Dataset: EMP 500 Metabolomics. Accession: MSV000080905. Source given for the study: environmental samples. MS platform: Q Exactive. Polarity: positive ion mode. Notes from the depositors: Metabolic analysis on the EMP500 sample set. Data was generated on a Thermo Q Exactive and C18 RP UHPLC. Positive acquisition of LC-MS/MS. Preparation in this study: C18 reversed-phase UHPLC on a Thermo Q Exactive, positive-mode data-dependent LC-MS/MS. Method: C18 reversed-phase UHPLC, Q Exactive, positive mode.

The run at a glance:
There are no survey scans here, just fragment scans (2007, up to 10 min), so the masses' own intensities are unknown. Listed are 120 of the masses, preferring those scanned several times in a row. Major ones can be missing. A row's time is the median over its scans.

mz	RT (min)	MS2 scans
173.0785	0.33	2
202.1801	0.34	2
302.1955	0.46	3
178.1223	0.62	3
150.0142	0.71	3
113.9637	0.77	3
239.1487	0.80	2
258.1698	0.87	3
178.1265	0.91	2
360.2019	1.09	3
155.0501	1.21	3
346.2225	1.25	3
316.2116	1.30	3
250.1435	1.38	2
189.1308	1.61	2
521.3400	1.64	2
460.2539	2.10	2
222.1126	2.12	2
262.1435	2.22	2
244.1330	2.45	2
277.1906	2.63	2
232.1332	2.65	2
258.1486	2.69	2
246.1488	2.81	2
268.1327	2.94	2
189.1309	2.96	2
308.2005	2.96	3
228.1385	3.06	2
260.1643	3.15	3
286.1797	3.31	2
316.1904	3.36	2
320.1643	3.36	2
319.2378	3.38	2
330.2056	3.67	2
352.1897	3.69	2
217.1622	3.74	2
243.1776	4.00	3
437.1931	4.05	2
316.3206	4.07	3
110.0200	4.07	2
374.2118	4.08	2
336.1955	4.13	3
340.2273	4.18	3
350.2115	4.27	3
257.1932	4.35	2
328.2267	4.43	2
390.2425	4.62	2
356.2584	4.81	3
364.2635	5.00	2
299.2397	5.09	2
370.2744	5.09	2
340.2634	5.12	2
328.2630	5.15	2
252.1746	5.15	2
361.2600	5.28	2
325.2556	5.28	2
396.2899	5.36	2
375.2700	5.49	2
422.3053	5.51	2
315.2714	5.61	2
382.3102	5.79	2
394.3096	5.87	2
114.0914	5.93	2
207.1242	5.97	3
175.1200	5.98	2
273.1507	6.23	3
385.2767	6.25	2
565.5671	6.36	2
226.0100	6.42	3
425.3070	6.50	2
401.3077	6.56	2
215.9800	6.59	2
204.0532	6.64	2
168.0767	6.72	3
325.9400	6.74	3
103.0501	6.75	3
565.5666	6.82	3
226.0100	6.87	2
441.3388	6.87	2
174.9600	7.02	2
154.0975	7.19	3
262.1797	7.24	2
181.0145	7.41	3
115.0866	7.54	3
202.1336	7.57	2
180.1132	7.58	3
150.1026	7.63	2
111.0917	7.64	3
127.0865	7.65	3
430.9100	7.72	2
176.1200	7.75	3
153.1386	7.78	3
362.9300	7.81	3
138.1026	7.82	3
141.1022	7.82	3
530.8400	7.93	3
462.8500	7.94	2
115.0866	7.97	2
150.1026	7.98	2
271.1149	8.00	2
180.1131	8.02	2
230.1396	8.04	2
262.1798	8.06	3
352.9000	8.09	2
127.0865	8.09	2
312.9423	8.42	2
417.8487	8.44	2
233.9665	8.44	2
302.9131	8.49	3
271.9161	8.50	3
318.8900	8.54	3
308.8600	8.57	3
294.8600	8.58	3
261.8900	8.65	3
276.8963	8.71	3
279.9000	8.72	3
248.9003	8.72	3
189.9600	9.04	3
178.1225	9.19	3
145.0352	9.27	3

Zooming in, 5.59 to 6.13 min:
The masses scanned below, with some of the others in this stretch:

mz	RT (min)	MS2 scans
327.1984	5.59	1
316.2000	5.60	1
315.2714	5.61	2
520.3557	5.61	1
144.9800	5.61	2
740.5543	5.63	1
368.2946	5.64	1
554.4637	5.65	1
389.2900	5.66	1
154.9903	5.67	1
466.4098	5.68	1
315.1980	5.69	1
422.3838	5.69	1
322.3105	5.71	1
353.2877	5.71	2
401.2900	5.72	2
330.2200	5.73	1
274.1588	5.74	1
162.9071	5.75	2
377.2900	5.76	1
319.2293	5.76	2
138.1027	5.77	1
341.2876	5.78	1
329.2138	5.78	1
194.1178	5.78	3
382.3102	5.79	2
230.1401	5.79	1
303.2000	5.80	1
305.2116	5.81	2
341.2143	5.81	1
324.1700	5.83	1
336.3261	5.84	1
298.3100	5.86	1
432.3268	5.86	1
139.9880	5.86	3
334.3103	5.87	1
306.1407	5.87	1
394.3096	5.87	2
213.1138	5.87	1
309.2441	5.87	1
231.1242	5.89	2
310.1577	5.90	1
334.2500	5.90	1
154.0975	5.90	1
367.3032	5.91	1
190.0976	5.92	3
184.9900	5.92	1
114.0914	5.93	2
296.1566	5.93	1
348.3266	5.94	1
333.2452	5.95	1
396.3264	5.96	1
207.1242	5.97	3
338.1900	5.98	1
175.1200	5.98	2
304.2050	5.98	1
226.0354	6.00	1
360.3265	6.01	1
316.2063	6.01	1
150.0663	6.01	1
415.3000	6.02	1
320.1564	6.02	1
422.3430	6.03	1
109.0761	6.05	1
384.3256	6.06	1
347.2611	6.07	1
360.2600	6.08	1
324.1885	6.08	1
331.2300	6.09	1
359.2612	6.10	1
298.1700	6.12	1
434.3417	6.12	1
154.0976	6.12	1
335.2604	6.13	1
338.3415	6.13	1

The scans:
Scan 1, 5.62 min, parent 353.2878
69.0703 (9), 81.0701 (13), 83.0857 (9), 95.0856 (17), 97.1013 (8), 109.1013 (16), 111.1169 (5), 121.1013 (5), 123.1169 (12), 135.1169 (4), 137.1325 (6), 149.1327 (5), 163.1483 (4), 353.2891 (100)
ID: Fragments with one fitting formula: 163.1483 C12H19+, 149.1327 C11H17+, 137.1325 C10H17+, 135.1169 C10H15+, 123.1169 C9H15+, 121.1013 C9H13+, 111.1169 C8H15+, 109.1013 C8H13+, 97.1013 C7H13+, 95.0856 C7H11+, 83.0857 C6H11+, 81.0701 C6H9+, 69.0703 C5H9+. Candidate ion formulas, none certain: C22H41OS+ 0.26. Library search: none.

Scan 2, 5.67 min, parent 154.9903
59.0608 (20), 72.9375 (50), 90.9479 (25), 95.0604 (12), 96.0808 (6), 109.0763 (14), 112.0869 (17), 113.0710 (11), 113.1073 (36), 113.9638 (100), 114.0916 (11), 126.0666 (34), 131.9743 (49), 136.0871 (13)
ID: Reads as iron adduct ion (FeC4H7N2O+).

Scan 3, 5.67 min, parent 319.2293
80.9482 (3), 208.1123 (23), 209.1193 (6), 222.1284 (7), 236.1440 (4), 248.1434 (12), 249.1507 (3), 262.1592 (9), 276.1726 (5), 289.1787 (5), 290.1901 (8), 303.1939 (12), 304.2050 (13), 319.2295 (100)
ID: Formula: undetermined. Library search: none.

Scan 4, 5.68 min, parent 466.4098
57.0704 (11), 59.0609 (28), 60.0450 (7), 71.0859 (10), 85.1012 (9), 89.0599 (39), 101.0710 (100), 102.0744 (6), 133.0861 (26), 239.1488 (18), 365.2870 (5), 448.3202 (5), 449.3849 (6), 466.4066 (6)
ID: Composition C25H56NO6+; not identified further. This scan alone may not settle the call. Much of the strong signal is not assigned to this ion.

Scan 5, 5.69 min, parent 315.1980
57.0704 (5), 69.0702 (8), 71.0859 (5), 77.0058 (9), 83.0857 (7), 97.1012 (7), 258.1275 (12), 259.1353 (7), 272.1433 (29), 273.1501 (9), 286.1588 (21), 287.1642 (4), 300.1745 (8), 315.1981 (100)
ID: Neutral losses: C3H6 to 273.1501, C4H8 to 259.1353. Fragments with one fitting formula: 97.1012 C7H13+, 83.0857 C6H11+, 71.0859 C5H11+, 69.0702 C5H9+, 57.0704 C4H9+. Formula: undetermined. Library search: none.

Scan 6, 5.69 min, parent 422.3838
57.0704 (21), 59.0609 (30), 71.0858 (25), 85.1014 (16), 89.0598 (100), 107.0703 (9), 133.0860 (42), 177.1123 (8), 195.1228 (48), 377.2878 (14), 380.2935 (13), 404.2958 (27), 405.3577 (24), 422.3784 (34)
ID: Tentatively 2-[2-[2-(2-pentadecoxyethoxy)ethoxy]ethoxy]ethanol, CCCCCCCCCCCCCCCOCCOCCOCCOCCO or a related isomer (C23H48O5, [M+NH4]+).
Peak assignments:
- 57.0704 = C4H9+
- 71.0858 = C5H11+
- 85.1014 = C6H13+
- 107.0703 = C4H11O3+
- 195.1228 = C8H19O5+
- 405.3577 = C23H49O5+ (NH3 lost)

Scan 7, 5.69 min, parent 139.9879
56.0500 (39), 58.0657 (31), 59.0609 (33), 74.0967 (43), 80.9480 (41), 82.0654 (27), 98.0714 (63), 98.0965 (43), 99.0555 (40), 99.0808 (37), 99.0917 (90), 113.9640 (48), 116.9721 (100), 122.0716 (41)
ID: Formula: undetermined. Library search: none.

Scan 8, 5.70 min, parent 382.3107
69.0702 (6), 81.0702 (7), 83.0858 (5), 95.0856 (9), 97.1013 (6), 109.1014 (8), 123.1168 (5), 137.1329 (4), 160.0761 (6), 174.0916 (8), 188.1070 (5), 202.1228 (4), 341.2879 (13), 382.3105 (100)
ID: Ion formula probably C26H40NO+.
Peak assignments:
- 69.0702 = C5H9+
- 81.0702 = C6H9+
- 83.0858 = C6H11+
- 95.0856 = C7H11+
- 97.1013 = C7H13+
- 109.1014 = C8H13+
- 123.1168 = C9H15+
- 137.1329 = C10H17+
- 160.0761 = C10H10NO+
- 174.0916 = C11H12NO+
- 188.1070 = C12H14NO+
- 202.1228 = C13H16NO+
- 382.3105 = precursor

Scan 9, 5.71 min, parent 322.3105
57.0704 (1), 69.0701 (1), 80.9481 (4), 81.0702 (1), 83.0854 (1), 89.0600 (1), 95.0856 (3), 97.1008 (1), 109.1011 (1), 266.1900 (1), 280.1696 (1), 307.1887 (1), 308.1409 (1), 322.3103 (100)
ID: Composition C21H40NO+; not identified further. May be an in-source fragment.

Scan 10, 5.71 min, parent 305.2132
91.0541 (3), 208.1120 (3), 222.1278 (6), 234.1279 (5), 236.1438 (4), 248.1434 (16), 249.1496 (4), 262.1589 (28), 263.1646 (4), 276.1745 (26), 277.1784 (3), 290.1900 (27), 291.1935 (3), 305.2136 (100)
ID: Fragments with one fitting formula: 91.0541 C7H7+. Formula: undetermined. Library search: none.

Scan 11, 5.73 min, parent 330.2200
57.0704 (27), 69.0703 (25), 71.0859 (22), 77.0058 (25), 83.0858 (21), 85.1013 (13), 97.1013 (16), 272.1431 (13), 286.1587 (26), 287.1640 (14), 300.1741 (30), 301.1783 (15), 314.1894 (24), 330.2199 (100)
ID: Fragments with one fitting formula: 97.1013 C7H13+, 85.1013 C6H13+, 83.0858 C6H11+, 71.0859 C5H11+, 69.0703 C5H9+, 57.0704 C4H9+. Formula: undetermined. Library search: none.

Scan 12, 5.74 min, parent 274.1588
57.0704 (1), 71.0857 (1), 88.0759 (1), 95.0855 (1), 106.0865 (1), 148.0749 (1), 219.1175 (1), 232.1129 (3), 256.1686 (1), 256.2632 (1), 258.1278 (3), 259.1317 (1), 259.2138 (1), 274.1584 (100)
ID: Ion formula probably C20H20N+.
Peak assignments:
- 57.0704 = C4H9+
- 71.0857 = C5H11+
- 95.0855 = C7H11+
- 219.1175 = C17H15+ (C3H5N lost)
- 232.1129 = C17H14N+ (C3H6 lost)
- 258.1278 = C19H16N+ (CH4 lost)
- 274.1584 = precursor

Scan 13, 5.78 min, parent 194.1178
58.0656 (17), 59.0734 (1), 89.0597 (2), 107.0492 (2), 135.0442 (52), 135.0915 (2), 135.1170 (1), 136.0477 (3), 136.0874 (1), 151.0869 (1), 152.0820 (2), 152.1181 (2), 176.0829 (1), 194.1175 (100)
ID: C11H16NO2+; most likely C11H16NO2 as [M]+. No structure assigned.
Peak assignments:
- 58.0656 = C3H8N+
- 107.0492 = C7H7O+ (C4H9NO lost)
- 135.0442 = C8H7O2+ (C3H9N lost)
- 194.1175 = precursor
Chance of each structure for C11H16NO2 [M]+:
- (4-carboxyphenyl)methyl-trimethylazanium, C[N+](C)(C)Cc1ccc(C(=O)O)cc1: 0.57
- (3-carboxyphenyl)methyl-trimethylazanium, C[N+](C)(C)Cc1cccc(C(=O)O)c1: 0.06
- not listed: 0.37

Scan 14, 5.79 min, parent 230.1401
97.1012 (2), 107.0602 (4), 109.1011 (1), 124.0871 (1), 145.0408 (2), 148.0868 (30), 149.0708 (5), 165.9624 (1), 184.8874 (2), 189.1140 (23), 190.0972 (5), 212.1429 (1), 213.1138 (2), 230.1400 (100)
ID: Composition C12H16N5+; not identified further.
Peak assignments:
- 97.1012 = C7H13+
- 107.0602 = C6H7N2+
- 109.1011 = C8H13+
- 124.0871 = C6H10N3+
- 148.0868 = C8H10N3+ (C4H6N2 lost)
- 189.1140 = C10H13N4+ (C2H3N lost)
- 213.1138 = C12H13N4+ (NH3 lost)
- 230.1400 = precursor

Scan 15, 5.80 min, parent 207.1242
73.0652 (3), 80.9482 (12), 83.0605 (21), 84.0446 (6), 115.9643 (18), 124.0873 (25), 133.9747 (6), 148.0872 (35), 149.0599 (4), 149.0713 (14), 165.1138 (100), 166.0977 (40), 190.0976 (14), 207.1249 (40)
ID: Composition C10H15N4O+; not identified further.
Peak assignments:
- 83.0605 = C4H7N2+
- 84.0446 = C4H6NO+
- 124.0873 = C6H10N3+ (C4H5NO lost)
- 148.0872 = C8H10N3+ (C2H5NO lost)
- 149.0713 = C8H9N2O+ (C2H6N2 lost)
- 165.1138 = C8H13N4+ (C2H2O lost)
- 166.0977 = C8H12N3O+ (C2H3N lost)
- 190.0976 = C10H12N3O+ (NH3 lost)
- 207.1249 = precursor

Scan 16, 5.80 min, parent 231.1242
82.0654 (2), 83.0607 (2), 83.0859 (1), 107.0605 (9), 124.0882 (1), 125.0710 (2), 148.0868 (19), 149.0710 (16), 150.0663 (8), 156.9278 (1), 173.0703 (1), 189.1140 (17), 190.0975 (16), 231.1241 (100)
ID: Composition C12H15N4O+; not identified further.
Peak assignments:
- 82.0654 = C5H8N+
- 83.0607 = C4H7N2+
- 83.0859 = C6H11+
- 107.0605 = C6H7N2+
- 125.0710 = C6H9N2O+
- 148.0868 = C8H10N3+ (C4H5NO lost)
- 149.0710 = C8H9N2O+ (C4H6N2 lost)
- 150.0663 = C7H8N3O+ (C5H7N lost)
- 173.0703 = C10H9N2O+ (C2H6N2 lost)
- 189.1140 = C10H13N4+ (C2H2O lost)
- 190.0975 = C10H12N3O+ (C2H3N lost)
- 231.1241 = precursor

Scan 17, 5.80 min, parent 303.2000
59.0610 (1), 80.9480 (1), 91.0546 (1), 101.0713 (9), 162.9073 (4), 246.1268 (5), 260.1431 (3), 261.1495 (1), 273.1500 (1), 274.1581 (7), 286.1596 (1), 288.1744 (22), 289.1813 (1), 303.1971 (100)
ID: Fragments with one fitting formula: 101.0713 C4H9N2O+, 59.0610 C2H7N2+. Formula: undetermined. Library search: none.

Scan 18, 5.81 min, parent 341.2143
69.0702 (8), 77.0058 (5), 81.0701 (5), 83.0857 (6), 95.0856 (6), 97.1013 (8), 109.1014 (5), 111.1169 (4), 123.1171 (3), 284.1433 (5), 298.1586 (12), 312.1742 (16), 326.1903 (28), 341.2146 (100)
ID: Candidate ion formulas, none certain: C19H33O3S+ 0.82. Under C19H33O3S+: assigned product ions: 123.1171 C9H15+, 111.1169 C8H15+, 109.1014 C8H13+, 97.1013 C7H13+, 95.0856 C7H11+, 83.0857 C6H11+, 81.0701 C6H9+, 77.0058 C2H5OS+, 69.0702 C5H9+. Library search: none.

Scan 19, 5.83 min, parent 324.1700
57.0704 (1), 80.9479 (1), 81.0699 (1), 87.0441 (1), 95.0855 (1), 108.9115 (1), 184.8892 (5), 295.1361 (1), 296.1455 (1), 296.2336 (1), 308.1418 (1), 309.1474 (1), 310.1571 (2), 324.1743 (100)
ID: Fragments with one fitting formula: 95.0855 C7H11+, 87.0441 C4H7O2+, 81.0699 C6H9+, 57.0704 C4H9+. Formula: undetermined. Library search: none.

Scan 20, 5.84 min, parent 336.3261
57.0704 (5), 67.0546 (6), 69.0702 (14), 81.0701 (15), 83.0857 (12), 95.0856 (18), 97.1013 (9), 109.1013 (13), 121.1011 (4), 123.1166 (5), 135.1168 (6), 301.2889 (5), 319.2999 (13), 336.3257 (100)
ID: Composition C22H42NO+; not identified further.
Peak assignments:
- 57.0704 = C4H9+
- 67.0546 = C5H7+
- 69.0702 = C5H9+
- 81.0701 = C6H9+
- 83.0857 = C6H11+
- 95.0856 = C7H11+
- 97.1013 = C7H13+
- 109.1013 = C8H13+
- 121.1011 = C9H13+
- 123.1166 = C9H15+
- 135.1168 = C10H15+
- 301.2889 = C22H37+ (H2O + NH3 lost)
- 319.2999 = C22H39O+ (NH3 lost)
- 336.3257 = precursor

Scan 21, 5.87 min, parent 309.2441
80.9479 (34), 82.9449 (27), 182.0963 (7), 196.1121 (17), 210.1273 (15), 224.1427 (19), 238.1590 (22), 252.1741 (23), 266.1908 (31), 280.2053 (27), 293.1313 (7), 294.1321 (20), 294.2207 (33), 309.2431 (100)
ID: Formula: undetermined. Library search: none.

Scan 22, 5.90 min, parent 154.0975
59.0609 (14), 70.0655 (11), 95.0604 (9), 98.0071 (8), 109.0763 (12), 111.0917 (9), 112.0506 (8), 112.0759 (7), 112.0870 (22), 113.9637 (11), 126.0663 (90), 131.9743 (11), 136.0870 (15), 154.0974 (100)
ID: C7H12N3O+; most likely C7H11N3O as [M+H]+. No structure assigned.
Peak assignments:
- 59.0609 = C2H7N2+ (C5H5NO lost)
- 70.0655 = C4H8N+ (C3H4N2O lost)
- 95.0604 = C5H7N2+ (C2H5NO lost)
- 109.0763 = C6H9N2+ (CH3NO lost)
- 111.0917 = C6H11N2+ (HNCO lost)
- 112.0506 = C4H6N3O+ (C3H6 lost)
- 112.0759 = C6H10NO+ (CH2N2 lost)
- 112.0870 = C5H10N3+ (C2H2O lost)
- 126.0663 = C5H8N3O+ (C2H4 lost)
- 136.0870 = C7H10N3+ (H2O lost)
- 154.0974 = precursor
Chance of each structure for C7H11N3O [M+H]+:
- N-Acetylhistamine, CC(=O)NCCc1c[nH]cn1: 0.23
- not listed: 0.77

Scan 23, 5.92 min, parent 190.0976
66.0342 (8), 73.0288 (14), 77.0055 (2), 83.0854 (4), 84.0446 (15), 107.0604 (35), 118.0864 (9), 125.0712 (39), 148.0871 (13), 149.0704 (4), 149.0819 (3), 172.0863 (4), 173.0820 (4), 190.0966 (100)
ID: Composition C10H12N3O+; not identified further.
Peak assignments:
- 66.0342 = C4H4N+
- 84.0446 = C4H6NO+
- 107.0604 = C6H7N2+ (C4H5NO lost)
- 125.0712 = C6H9N2O+ (C4H3N lost)
- 148.0871 = C8H10N3+ (C2H2O lost)
- 149.0704 = C8H9N2O+ (C2H3N lost)
- 172.0863 = C10H10N3+ (H2O lost)
- 190.0966 = precursor

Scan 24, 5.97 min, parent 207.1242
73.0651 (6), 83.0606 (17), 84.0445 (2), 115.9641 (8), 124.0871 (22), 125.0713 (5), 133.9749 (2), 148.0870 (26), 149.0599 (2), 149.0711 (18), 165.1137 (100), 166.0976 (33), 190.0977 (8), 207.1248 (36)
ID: Composition C10H15N4O+; not identified further.
Peak assignments:
- 73.0651 = C4H9O+
- 83.0606 = C4H7N2+
- 124.0871 = C6H10N3+ (C4H5NO lost)
- 125.0713 = C6H9N2O+ (C4H6N2 lost)
- 148.0870 = C8H10N3+ (C2H5NO lost)
- 149.0711 = C8H9N2O+ (C2H6N2 lost)
- 165.1137 = C8H13N4+ (C2H2O lost)
- 166.0976 = C8H12N3O+ (C2H3N lost)
- 190.0977 = C10H12N3O+ (NH3 lost)
- 207.1248 = precursor

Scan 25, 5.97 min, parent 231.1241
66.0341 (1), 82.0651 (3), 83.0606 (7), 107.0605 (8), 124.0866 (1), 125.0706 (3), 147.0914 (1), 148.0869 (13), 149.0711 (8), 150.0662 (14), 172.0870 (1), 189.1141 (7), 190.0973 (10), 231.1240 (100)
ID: Composition C12H15N4O+; not identified further.
Peak assignments:
- 66.0341 = C4H4N+
- 82.0651 = C5H8N+
- 83.0606 = C4H7N2+
- 107.0605 = C6H7N2+
- 124.0866 = C6H10N3+
- 125.0706 = C6H9N2O+
- 147.0914 = C9H11N2+ (C3H4N2O lost)
- 148.0869 = C8H10N3+ (C4H5NO lost)
- 149.0711 = C8H9N2O+ (C4H6N2 lost)
- 150.0662 = C7H8N3O+ (C5H7N lost)
- 172.0870 = C10H10N3+ (C2H5NO lost)
- 189.1141 = C10H13N4+ (C2H2O lost)
- 190.0973 = C10H12N3O+ (C2H3N lost)
- 231.1240 = precursor

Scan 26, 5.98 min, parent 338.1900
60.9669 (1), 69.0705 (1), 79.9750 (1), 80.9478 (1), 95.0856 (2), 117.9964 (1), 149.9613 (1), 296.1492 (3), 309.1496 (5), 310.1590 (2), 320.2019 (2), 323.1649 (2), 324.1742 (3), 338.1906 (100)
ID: Neutral losses: C2H4 to 310.1590. Fragments with one fitting formula: 95.0856 C7H11+, 69.0705 C5H9+. Formula: undetermined. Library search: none.

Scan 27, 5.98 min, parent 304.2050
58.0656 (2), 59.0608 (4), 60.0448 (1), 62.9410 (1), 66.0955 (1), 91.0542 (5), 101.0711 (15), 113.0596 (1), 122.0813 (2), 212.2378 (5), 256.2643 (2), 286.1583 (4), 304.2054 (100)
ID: Candidate ion formulas, none certain: C14H30N3O2S+ 0.71. The first would be C14H29N3O2S as [M+H]+. Under C14H30N3O2S+: fragment formulas: 212.2378 C14H30N+, 113.0596 C6H9O2+, 101.0711 C4H9N2O+, 91.0542 C7H7+, 60.0448 C2H6NO+, 59.0608 C2H7N2+, 58.0656 C3H8N+. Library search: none.

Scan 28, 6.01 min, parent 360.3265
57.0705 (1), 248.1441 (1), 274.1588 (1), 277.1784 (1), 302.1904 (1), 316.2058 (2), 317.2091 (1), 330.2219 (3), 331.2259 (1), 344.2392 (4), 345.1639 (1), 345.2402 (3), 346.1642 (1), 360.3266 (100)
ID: Composition C24H42NO+; not identified further. This scan alone may not settle the call.

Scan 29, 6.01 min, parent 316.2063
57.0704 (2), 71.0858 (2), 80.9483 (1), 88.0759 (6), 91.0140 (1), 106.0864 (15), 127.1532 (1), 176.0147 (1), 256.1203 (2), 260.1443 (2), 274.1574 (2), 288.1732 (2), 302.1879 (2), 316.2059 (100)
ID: Neutral losses: C4H8 to 260.1443. Fragments with one fitting formula: 106.0864 C4H12NO2+, 88.0759 C4H10NO+, 71.0858 C5H11+, 57.0704 C4H9+. Formula: undetermined. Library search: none.

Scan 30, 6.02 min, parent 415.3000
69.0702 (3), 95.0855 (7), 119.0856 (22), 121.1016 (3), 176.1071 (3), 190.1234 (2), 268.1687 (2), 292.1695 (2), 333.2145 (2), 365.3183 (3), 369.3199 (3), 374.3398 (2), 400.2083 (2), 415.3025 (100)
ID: Fragments with one fitting formula: 121.1016 C9H13+, 119.0856 C9H11+, 95.0855 C7H11+, 69.0702 C5H9+. Formula: undetermined. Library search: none.

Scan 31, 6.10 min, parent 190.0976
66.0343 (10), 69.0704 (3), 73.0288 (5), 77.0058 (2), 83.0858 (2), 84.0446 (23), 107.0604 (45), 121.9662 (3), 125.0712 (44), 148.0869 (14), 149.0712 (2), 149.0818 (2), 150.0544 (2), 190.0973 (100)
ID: Composition C10H12N3O+; not identified further.
Peak assignments:
- 66.0343 = C4H4N+
- 69.0704 = C5H9+
- 84.0446 = C4H6NO+
- 107.0604 = C6H7N2+ (C4H5NO lost)
- 125.0712 = C6H9N2O+ (C4H3N lost)
- 148.0869 = C8H10N3+ (C2H2O lost)
- 149.0712 = C8H9N2O+ (C2H3N lost)
- 190.0973 = precursor

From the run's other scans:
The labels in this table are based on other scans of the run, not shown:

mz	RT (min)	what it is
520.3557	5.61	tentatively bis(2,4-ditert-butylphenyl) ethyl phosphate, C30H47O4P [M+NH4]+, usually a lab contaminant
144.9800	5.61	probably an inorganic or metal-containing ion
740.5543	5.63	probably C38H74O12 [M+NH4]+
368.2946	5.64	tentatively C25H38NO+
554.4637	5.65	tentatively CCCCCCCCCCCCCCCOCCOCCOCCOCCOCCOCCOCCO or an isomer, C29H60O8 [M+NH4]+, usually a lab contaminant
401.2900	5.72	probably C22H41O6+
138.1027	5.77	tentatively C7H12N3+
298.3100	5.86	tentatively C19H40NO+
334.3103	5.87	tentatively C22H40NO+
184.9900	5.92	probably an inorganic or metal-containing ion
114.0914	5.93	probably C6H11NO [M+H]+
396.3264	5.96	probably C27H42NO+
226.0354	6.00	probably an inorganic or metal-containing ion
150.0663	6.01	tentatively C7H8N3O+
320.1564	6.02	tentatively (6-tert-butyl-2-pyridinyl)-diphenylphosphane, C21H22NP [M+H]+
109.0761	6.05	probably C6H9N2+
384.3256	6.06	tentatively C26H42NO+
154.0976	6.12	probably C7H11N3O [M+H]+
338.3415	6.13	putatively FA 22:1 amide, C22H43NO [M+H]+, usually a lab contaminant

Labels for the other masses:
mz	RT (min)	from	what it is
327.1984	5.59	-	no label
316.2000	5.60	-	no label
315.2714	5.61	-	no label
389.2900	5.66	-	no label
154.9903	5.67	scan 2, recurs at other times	probably an iron adduct ion (perhaps background, or a peak's tail)
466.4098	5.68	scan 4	probably C25H56NO6+ (the spectrum may be mixed)
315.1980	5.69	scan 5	no label
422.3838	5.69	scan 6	tentatively 2-[2-[2-(2-pentadecoxyethoxy)ethoxy]ethoxy]ethanol or an isomer, C23H48O5 [M+NH4]+, usually a lab contaminant
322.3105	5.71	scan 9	probably C21H40NO+
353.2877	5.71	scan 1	no label
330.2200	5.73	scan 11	no label
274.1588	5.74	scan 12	tentatively C20H20N+
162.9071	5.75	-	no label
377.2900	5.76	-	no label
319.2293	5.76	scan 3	no label
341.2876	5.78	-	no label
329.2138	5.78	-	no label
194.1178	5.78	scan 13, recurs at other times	probably C11H16NO2 [M]+ (perhaps background, or a peak's tail)
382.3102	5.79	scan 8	tentatively C26H40NO+
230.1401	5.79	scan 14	C12H16N5+
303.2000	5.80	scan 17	no label
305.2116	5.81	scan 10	no label
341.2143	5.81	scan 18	no label
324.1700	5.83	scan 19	no label
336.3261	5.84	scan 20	C22H42NO+
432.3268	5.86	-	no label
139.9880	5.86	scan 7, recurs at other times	no label (perhaps background, or a peak's tail)
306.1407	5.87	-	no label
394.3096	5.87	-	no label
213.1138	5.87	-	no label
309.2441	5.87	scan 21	no label
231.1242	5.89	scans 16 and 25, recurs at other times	C12H15N4O+ (perhaps background, or a peak's tail)
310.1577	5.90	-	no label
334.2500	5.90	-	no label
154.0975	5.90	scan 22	probably C7H11N3O [M+H]+
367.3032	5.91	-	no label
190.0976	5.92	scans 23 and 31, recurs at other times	C10H12N3O+ (perhaps background, or a peak's tail)
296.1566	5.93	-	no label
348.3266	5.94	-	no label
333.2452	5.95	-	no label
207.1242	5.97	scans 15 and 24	C10H15N4O+
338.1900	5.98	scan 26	no label
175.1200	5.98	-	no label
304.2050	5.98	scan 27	no label
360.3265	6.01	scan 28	probably C24H42NO+
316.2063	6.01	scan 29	no label
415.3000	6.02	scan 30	no label
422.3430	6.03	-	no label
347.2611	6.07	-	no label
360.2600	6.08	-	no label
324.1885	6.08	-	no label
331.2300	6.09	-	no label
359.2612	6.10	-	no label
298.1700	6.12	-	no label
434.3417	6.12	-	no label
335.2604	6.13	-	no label